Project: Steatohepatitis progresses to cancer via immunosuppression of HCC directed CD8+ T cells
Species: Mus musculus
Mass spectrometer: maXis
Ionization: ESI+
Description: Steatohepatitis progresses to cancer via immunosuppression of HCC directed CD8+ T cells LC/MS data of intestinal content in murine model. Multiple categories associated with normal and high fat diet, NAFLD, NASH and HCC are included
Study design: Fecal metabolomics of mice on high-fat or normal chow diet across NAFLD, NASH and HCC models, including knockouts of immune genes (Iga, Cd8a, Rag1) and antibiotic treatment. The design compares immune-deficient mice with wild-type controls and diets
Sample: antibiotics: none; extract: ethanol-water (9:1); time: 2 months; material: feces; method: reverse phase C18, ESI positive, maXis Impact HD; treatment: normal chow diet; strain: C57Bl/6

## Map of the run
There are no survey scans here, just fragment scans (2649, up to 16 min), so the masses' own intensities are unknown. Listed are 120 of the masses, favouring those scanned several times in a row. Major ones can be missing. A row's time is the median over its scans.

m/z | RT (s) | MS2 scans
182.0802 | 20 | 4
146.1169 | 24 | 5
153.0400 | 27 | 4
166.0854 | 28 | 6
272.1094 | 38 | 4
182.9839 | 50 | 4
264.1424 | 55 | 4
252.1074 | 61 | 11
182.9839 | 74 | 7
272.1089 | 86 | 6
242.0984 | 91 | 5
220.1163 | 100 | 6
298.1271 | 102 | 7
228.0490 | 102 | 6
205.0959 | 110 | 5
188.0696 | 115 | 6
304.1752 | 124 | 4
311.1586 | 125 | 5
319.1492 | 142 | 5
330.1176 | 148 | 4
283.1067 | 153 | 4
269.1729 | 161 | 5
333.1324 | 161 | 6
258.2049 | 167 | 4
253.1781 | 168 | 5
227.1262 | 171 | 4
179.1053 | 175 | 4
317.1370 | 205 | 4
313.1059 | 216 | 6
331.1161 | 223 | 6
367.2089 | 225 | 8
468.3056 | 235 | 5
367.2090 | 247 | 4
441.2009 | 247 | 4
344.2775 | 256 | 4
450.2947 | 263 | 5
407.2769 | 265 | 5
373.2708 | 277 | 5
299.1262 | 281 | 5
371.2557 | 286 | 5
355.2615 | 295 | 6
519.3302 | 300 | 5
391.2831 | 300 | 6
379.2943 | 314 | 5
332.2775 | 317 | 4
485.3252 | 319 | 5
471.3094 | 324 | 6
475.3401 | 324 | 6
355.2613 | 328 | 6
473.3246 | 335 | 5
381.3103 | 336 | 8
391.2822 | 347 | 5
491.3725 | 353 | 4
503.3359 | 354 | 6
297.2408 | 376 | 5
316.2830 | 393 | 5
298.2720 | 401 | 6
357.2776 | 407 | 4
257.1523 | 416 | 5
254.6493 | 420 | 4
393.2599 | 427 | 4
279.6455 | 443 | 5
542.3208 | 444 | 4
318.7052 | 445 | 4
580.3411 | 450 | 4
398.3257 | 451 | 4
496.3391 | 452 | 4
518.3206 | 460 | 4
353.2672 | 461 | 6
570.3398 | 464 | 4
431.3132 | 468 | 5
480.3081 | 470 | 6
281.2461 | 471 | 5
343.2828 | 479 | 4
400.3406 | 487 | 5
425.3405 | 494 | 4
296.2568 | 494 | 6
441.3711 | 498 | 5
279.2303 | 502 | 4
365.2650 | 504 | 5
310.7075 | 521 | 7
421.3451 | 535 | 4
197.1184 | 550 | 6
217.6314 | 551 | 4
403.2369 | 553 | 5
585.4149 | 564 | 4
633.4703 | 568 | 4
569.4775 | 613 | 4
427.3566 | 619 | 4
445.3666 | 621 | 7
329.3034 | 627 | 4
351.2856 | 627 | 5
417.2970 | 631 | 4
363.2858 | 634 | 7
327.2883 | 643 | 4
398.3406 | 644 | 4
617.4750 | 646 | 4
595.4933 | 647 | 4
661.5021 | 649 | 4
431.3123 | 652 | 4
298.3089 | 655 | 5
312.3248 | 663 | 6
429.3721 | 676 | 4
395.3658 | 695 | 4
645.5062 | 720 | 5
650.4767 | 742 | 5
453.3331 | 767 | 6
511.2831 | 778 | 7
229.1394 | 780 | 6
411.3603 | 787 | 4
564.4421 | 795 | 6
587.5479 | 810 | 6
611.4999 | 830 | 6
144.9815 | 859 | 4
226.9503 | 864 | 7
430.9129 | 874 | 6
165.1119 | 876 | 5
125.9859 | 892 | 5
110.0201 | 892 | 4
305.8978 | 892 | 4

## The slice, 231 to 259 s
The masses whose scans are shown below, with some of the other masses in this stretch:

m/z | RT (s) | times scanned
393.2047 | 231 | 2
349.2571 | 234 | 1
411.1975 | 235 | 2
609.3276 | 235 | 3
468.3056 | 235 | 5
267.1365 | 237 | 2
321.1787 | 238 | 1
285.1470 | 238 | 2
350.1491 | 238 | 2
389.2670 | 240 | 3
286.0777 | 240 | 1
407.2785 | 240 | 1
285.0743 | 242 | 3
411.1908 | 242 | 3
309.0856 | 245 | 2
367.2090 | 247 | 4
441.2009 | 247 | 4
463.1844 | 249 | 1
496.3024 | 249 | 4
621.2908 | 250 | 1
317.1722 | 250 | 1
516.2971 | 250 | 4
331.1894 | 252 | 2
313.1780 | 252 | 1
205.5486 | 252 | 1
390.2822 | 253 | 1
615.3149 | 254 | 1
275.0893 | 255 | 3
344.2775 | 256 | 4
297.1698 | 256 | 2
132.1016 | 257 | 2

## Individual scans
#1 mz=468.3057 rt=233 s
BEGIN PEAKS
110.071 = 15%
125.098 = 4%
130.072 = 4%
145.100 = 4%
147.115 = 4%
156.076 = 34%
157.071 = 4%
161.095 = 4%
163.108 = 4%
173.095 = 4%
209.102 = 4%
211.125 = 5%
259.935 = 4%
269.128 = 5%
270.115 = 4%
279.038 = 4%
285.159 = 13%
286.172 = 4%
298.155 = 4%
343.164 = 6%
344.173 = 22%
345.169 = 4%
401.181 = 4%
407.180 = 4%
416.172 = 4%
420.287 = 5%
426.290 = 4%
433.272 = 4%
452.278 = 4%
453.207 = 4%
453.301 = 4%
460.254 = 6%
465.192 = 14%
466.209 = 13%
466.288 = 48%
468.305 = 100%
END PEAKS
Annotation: Ion formula probably C24H42N3O6+. This scan alone may not settle the call.

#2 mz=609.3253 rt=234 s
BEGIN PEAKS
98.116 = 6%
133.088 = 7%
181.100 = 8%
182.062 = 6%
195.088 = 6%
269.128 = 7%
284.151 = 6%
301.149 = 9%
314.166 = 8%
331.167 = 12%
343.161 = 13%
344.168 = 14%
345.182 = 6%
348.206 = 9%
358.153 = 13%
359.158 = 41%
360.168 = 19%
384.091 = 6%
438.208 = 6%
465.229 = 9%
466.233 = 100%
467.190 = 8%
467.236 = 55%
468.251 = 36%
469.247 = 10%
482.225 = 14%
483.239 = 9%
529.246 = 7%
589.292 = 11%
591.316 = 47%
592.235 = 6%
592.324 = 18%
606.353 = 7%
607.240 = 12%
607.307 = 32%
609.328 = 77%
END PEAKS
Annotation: Ion C33H45N4O7+, likely [M+H]+ of C33H44N4O7; structure open.
Fragment ions: m/z 609.328 C33H45N4O7+ precursor; m/z 591.316 C33H43N4O6+ loss of H2O; m/z 529.246 C30H33N4O5+; m/z 482.225 C26H32N3O6+ loss of C7H13NO; m/z 469.247 C30H33N2O3+; m/z 467.236 C28H35O6+ loss of C5H10N4O; m/z 467.190 C24H27N4O6+ loss of C9H18O; m/z 465.229 C22H33N4O7+ loss of C11H12; m/z 360.168 C22H22N3O2+; m/z 359.158 C19H23N2O5+; m/z 358.153 C22H20N3O2+; m/z 348.206 C22H26N3O+; m/z 344.168 C16H26NO7+; m/z 331.167 C23H23O2+; m/z 314.166 C21H20N3+; m/z 301.149 C12H21N4O5+; m/z 269.128 C16H17N2O2+; m/z 195.088 C8H11N4O2+; m/z 181.100 C14H13+

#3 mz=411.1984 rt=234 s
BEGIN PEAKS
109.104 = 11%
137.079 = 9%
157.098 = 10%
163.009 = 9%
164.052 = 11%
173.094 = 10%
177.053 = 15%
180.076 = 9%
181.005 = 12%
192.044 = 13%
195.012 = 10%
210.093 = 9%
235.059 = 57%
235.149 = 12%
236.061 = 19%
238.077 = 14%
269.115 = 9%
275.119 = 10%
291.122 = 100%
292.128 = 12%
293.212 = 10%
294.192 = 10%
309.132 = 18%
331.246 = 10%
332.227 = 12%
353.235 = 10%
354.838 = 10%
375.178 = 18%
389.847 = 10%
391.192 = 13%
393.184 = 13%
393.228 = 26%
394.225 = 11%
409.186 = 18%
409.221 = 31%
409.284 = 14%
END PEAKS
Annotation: Neutral losses: HF to 391.192, 2 H2O to 375.178.

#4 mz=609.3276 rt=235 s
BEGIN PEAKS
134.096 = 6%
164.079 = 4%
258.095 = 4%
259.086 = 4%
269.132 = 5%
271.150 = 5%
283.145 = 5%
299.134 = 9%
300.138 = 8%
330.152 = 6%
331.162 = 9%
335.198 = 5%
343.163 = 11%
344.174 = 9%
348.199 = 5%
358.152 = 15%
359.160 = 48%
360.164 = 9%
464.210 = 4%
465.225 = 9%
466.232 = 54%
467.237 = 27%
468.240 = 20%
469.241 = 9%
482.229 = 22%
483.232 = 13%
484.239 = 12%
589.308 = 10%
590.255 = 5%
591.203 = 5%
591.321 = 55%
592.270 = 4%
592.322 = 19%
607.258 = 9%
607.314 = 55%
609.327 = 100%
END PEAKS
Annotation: Ion C33H45N4O7+, likely [M+H]+ of C33H44N4O7; structure open. Class: Tetrapyrroles and derivatives. This scan alone may not settle the call.
Fragment ions: m/z 609.327 C33H45N4O7+ precursor; m/z 484.239 C26H34N3O6+ loss of C7H11NO; m/z 483.232 C28H35O7+ loss of C5H10N4; m/z 467.237 C28H35O6+ loss of C5H10N4O; m/z 465.225 C28H33O6+ loss of C5H12N4O; m/z 358.152 C22H20N3O2+; m/z 348.199 C16H30NO7+; m/z 344.174 C22H22N3O+; m/z 343.163 C19H23N2O4+; m/z 330.152 C15H24NO7+; m/z 300.138 C21H18NO+; m/z 299.134 C12H19N4O5+; m/z 271.150 C9H23N2O7+; m/z 259.086 C17H11N2O+; m/z 258.095 C11H16NO6+; m/z 134.096 C9H12N+

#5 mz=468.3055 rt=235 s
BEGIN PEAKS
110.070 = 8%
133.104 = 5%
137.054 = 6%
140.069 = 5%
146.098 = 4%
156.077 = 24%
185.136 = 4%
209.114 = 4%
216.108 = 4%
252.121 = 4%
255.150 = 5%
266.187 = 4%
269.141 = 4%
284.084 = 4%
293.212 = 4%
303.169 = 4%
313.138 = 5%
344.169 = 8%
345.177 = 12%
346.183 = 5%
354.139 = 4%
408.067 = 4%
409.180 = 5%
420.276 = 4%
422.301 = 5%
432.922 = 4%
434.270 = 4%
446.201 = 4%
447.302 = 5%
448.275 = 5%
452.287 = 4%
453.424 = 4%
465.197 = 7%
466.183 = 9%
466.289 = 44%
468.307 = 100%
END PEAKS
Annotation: Ion formula probably C24H42N3O6+. This scan alone may not settle the call.

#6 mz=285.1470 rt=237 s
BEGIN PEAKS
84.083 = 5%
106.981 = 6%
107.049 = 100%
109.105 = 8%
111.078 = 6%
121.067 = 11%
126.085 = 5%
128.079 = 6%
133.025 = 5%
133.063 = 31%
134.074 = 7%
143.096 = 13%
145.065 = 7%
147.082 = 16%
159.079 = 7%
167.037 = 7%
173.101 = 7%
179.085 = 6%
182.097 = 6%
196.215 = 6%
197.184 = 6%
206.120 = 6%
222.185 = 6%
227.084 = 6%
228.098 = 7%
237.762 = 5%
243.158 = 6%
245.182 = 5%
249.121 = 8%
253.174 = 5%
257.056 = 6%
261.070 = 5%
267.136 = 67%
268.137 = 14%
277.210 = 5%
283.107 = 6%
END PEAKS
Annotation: Ion C18H21O3+, likely [M+H]+ of C18H20O3; structure open.
Chance of each structure: Enterodiol, OCC(Cc1cccc(O)c1)C(CO)Cc1cccc(O)c1 as [M+H-H2O]+ (0.17); Oc1cccc(CC2COCC2Cc2cccc(O)c2)c1 as [M+H]+ (0.05); not listed (0.78)
Fragment ions: m/z 267.136 C18H19O2+ loss of H2O; m/z 179.085 C14H11+ loss of C4H10O3; m/z 159.079 C11H11O+ loss of C7H10O2; m/z 145.065 C10H9O+ loss of C8H12O2; m/z 133.063 C9H9O+ loss of C9H12O2; m/z 107.049 C7H7O+ loss of C11H14O2

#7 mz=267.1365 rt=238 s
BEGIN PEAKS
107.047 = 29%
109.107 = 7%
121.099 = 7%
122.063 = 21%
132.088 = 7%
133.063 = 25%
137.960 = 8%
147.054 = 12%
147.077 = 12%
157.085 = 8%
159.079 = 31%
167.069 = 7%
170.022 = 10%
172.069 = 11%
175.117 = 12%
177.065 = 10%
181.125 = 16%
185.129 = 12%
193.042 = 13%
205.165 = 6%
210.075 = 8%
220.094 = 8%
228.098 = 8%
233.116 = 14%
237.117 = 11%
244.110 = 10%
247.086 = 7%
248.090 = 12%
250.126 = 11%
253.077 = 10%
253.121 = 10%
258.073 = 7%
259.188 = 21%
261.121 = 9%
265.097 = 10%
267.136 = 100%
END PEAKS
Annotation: Ion formula probably C18H19O2+.

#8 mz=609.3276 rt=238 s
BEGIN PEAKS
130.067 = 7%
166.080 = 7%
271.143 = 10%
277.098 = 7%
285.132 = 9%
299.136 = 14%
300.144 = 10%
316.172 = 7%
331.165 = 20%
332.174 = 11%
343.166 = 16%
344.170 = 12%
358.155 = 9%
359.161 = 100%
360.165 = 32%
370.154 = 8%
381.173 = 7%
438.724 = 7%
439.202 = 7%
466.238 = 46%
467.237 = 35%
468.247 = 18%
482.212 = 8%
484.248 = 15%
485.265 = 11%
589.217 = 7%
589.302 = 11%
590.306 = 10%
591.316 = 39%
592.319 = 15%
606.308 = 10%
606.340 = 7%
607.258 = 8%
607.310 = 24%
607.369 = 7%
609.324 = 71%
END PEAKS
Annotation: Ion C33H45N4O7+, likely [M+H]+ of C33H44N4O7; structure open. Class: Tetrapyrroles and derivatives. This scan alone may not settle the call.
Fragment ions: m/z 609.324 C33H45N4O7+ precursor; m/z 591.316 C33H43N4O6+ loss of H2O; m/z 484.248 C31H34NO4+; m/z 482.212 C27H32NO7+ loss of C6H13N3; m/z 467.237 C28H35O6+ loss of C5H10N4O; m/z 466.238 C31H32NO3+; m/z 381.173 C17H25N4O6+; m/z 358.155 C22H20N3O2+; m/z 344.170 C16H26NO7+; m/z 332.174 C21H22N3O+; m/z 316.172 C15H26NO6+; m/z 300.144 C14H22NO6+; m/z 271.143 C16H19N2O2+; m/z 166.080 C4H12N3O4+

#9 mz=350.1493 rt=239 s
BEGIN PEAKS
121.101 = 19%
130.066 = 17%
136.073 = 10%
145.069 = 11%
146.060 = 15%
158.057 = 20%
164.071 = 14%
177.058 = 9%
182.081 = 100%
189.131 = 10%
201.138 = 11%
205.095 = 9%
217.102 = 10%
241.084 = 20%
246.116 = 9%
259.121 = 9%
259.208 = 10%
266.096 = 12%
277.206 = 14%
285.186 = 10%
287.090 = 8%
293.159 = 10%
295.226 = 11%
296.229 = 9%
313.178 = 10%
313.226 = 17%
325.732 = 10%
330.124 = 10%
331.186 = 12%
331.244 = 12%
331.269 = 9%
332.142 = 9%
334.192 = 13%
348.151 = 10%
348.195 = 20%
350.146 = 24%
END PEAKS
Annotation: Tentative formulas, best first: C20H20N3O3+ 0.51. If right, neutral C20H19N3O3, [M+H]+. Assuming C20H20N3O3+: peaks explained: 259.121 C18H15N2+, 241.084 C15H13O3+, 217.102 C17H13+, 205.095 C11H13N2O2+, 182.081 C9H12NO3+, 164.071 C9H10NO2+, 158.057 C5H8N3O3+, 146.060 C9H8NO+, 136.073 C8H10NO+, 121.101 C9H13+.

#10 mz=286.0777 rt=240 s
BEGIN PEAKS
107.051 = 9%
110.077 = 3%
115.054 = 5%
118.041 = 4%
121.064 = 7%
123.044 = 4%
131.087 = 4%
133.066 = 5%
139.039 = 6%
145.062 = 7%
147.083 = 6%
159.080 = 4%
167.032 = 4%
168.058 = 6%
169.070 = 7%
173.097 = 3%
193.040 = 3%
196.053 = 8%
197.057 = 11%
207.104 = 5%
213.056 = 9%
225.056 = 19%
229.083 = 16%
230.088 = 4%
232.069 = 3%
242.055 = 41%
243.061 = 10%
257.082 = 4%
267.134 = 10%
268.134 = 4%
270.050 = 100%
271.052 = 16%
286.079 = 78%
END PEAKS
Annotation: Ion formula probably C16H13O5+. The selected precursor is its M+1 isotope peak.

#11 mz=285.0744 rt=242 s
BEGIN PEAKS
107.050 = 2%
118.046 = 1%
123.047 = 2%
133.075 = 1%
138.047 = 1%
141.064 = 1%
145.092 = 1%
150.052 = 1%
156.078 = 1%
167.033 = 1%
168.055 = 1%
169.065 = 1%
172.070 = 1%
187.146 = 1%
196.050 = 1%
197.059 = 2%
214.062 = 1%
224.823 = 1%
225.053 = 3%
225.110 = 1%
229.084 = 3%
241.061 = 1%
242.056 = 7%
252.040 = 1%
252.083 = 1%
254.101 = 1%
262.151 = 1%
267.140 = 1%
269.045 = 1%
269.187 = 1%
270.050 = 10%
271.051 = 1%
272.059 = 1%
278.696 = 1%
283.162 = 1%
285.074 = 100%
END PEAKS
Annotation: Ion C16H13O5+, likely [M+H]+ of C16H12O5; structure open.
Chance of each structure for C16H12O5 [M+H]+: Prunetin, COc1cc(O)c2c(=O)c(-c3ccc(O)cc3)coc2c1 (0.14); Glycitein, COc1cc2c(=O)c(-c3ccc(O)cc3)coc2cc1O (0.09); not listed (0.77)
Fragment ions: m/z 285.074 C16H13O5+ precursor; m/z 269.045 C15H9O5+ loss of CH4; m/z 229.084 C14H13O3+ loss of C2O2; m/z 225.053 C14H9O3+ loss of C2H4O2; m/z 197.059 C13H9O2+ loss of C3H4O3; m/z 169.065 C12H9O+ loss of C4H4O4; m/z 167.033 C8H7O4+ loss of C8H6O; m/z 107.050 C7H7O+ loss of C9H6O4

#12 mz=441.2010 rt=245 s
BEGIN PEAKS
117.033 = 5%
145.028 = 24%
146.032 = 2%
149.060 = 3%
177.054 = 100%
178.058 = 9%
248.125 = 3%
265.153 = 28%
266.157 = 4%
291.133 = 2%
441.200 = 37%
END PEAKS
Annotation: [M+H]+, C24H28N2O6, c1(O)ccc(C=CC(=O)NCCCCNC(=O)C=Cc2ccc(O)c(OC)c2)cc1OC, Diferuloyl putrescine [level 2]. Belongs to Benzenoids > Phenols.
Fragment ions: m/z 441.200 C24H29N2O6+ precursor; m/z 265.153 C14H21N2O3+ loss of C10H8O3; m/z 248.125 C14H18NO3+ loss of C10H11NO3; m/z 177.054 C10H9O3+ feruloyl acylium; m/z 149.060 C9H9O2+; m/z 145.028 C9H5O2+; m/z 117.033 C8H5O+

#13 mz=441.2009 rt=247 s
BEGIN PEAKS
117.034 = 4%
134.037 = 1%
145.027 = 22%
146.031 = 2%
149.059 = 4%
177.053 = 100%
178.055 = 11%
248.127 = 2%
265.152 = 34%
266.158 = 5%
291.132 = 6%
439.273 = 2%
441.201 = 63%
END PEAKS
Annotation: Level 2: Diferuloyl putrescine | C24H28N2O6 | [M+H]+ | c1c(C=CC(=O)NCCCCNC(=O)C=Cc2ccc(O)c(OC)c2)ccc(O)c1OC.
Fragment ions: m/z 441.201 C24H29N2O6+ precursor; m/z 265.152 C14H21N2O3+ loss of C10H8O3; m/z 248.127 C14H18NO3+ loss of C10H11NO3; m/z 177.053 C10H9O3+ feruloyl acylium; m/z 149.059 C9H9O2+; m/z 145.027 C9H5O2+; m/z 117.034 C8H5O+

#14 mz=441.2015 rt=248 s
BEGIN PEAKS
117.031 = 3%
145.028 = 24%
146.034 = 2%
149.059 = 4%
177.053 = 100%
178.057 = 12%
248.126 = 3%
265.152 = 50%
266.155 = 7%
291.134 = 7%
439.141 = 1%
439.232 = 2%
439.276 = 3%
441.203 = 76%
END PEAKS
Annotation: Level 2: Diferuloyl putrescine | C24H28N2O6 | [M+H]+ | c1c(C=CC(=O)NCCCCNC(=O)C=Cc2ccc(O)c(OC)c2)ccc(O)c1OC. Compound class: Benzenoids / Phenols.
Fragment ions: m/z 441.203 C24H29N2O6+ precursor; m/z 265.152 C14H21N2O3+ loss of C10H8O3; m/z 248.126 C14H18NO3+ loss of C10H11NO3; m/z 177.053 C10H9O3+ feruloyl acylium; m/z 149.059 C9H9O2+; m/z 145.028 C9H5O2+

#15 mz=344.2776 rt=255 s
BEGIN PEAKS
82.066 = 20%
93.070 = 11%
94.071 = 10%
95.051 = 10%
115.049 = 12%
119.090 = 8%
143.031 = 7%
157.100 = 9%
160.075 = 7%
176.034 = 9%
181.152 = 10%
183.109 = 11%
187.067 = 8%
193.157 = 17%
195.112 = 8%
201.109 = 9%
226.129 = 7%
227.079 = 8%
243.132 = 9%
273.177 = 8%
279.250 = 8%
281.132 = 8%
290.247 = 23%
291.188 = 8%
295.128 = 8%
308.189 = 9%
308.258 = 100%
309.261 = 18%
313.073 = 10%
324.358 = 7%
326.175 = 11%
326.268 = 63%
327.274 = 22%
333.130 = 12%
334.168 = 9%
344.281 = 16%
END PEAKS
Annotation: Ion formula C19H38NO4+; adduct and structure open.
Fragment ions: m/z 344.281 C19H38NO4+ precursor; m/z 326.268 C19H36NO3+ loss of H2O; m/z 308.258 C19H34NO2+ loss of 2 H2O; m/z 290.247 C19H32NO+ loss of 3 H2O; m/z 157.100 C12H13+; m/z 93.070 C7H9+

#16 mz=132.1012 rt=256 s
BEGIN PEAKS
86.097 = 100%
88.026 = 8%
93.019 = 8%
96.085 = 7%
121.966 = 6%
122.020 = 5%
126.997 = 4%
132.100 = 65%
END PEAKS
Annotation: Ion C6H14NO2+, likely [M+H]+ of C6H13NO2; structure open. Class: Carboxylic acids and derivatives.
Chance of each structure for C6H13NO2 [M+H]+: Leucine, CC(C)CC(N)C(=O)O (0.24); Isoleucine, CCC(C)C(N)C(=O)O (0.08); Norleucine, CCCCC(N)C(=O)O (0.03); not listed (0.65)
Fragment ions: m/z 132.100 C6H14NO2+ precursor; m/z 86.097 C5H12N+ loss of CH2O2

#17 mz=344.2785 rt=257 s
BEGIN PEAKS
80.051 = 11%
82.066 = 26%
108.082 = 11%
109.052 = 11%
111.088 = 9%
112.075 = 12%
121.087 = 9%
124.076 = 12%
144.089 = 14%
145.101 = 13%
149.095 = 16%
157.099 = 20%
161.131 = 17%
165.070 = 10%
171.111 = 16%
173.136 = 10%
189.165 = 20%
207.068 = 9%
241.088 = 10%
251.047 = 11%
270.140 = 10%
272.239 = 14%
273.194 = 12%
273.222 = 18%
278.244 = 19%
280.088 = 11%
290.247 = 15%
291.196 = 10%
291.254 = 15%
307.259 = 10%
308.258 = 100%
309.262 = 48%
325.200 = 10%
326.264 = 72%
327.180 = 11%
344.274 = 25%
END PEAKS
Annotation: Ion formula probably C19H38NO4+.
Fragment ions: m/z 344.274 C19H38NO4+ precursor; m/z 326.264 C19H36NO3+ loss of H2O; m/z 308.258 C19H34NO2+ loss of 2 H2O; m/z 290.247 C19H32NO+ loss of 3 H2O; m/z 273.222 C19H29O+; m/z 161.131 C12H17+; m/z 149.095 C10H13O+; m/z 145.101 C11H13+; m/z 124.076 C7H10NO+; m/z 112.075 C6H10NO+; m/z 108.082 C7H10N+; m/z 82.066 C5H8N+

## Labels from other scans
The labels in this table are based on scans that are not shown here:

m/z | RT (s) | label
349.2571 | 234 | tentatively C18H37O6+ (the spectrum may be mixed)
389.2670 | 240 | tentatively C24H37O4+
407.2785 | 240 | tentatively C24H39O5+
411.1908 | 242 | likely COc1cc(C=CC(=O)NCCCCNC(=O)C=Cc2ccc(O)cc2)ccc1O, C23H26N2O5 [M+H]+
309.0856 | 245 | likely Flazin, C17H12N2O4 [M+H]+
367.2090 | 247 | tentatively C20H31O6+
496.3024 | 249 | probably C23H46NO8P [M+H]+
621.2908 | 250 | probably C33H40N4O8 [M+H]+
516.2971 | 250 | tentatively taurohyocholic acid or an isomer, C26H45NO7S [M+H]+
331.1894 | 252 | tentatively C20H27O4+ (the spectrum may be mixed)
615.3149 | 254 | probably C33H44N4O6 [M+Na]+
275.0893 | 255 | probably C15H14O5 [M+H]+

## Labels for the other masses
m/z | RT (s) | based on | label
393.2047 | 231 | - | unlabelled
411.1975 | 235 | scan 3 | unlabelled
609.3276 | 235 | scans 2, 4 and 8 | probably C33H44N4O7 [M+H]+
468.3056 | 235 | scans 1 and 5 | tentatively C24H42N3O6+
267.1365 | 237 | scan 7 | tentatively C18H19O2+
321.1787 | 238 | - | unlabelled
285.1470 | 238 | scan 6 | probably C18H20O3 [M+H]+
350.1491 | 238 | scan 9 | unlabelled
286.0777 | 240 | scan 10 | perhaps an isotope peak of C16H13O5+
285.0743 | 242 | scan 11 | probably C16H12O5 [M+H]+
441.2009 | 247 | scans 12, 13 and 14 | putatively Diferuloyl putrescine, C24H28N2O6 [M+H]+
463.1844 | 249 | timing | probably [M+Na]+ of the molecule that gives 441.2009 (putatively Diferuloyl putrescine)
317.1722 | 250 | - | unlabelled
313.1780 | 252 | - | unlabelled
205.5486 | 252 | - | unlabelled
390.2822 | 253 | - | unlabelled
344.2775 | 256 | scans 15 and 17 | C19H38NO4+
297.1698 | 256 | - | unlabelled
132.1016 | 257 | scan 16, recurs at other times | probably C6H13NO2 [M+H]+ (perhaps background, or a peak's tail)

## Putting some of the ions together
- At 247 s, 2 masses probably come from one molecule, putatively Diferuloyl putrescine (C24H28N2O6): 441.2009 [M+H]+ and 463.1844 [M+Na]+.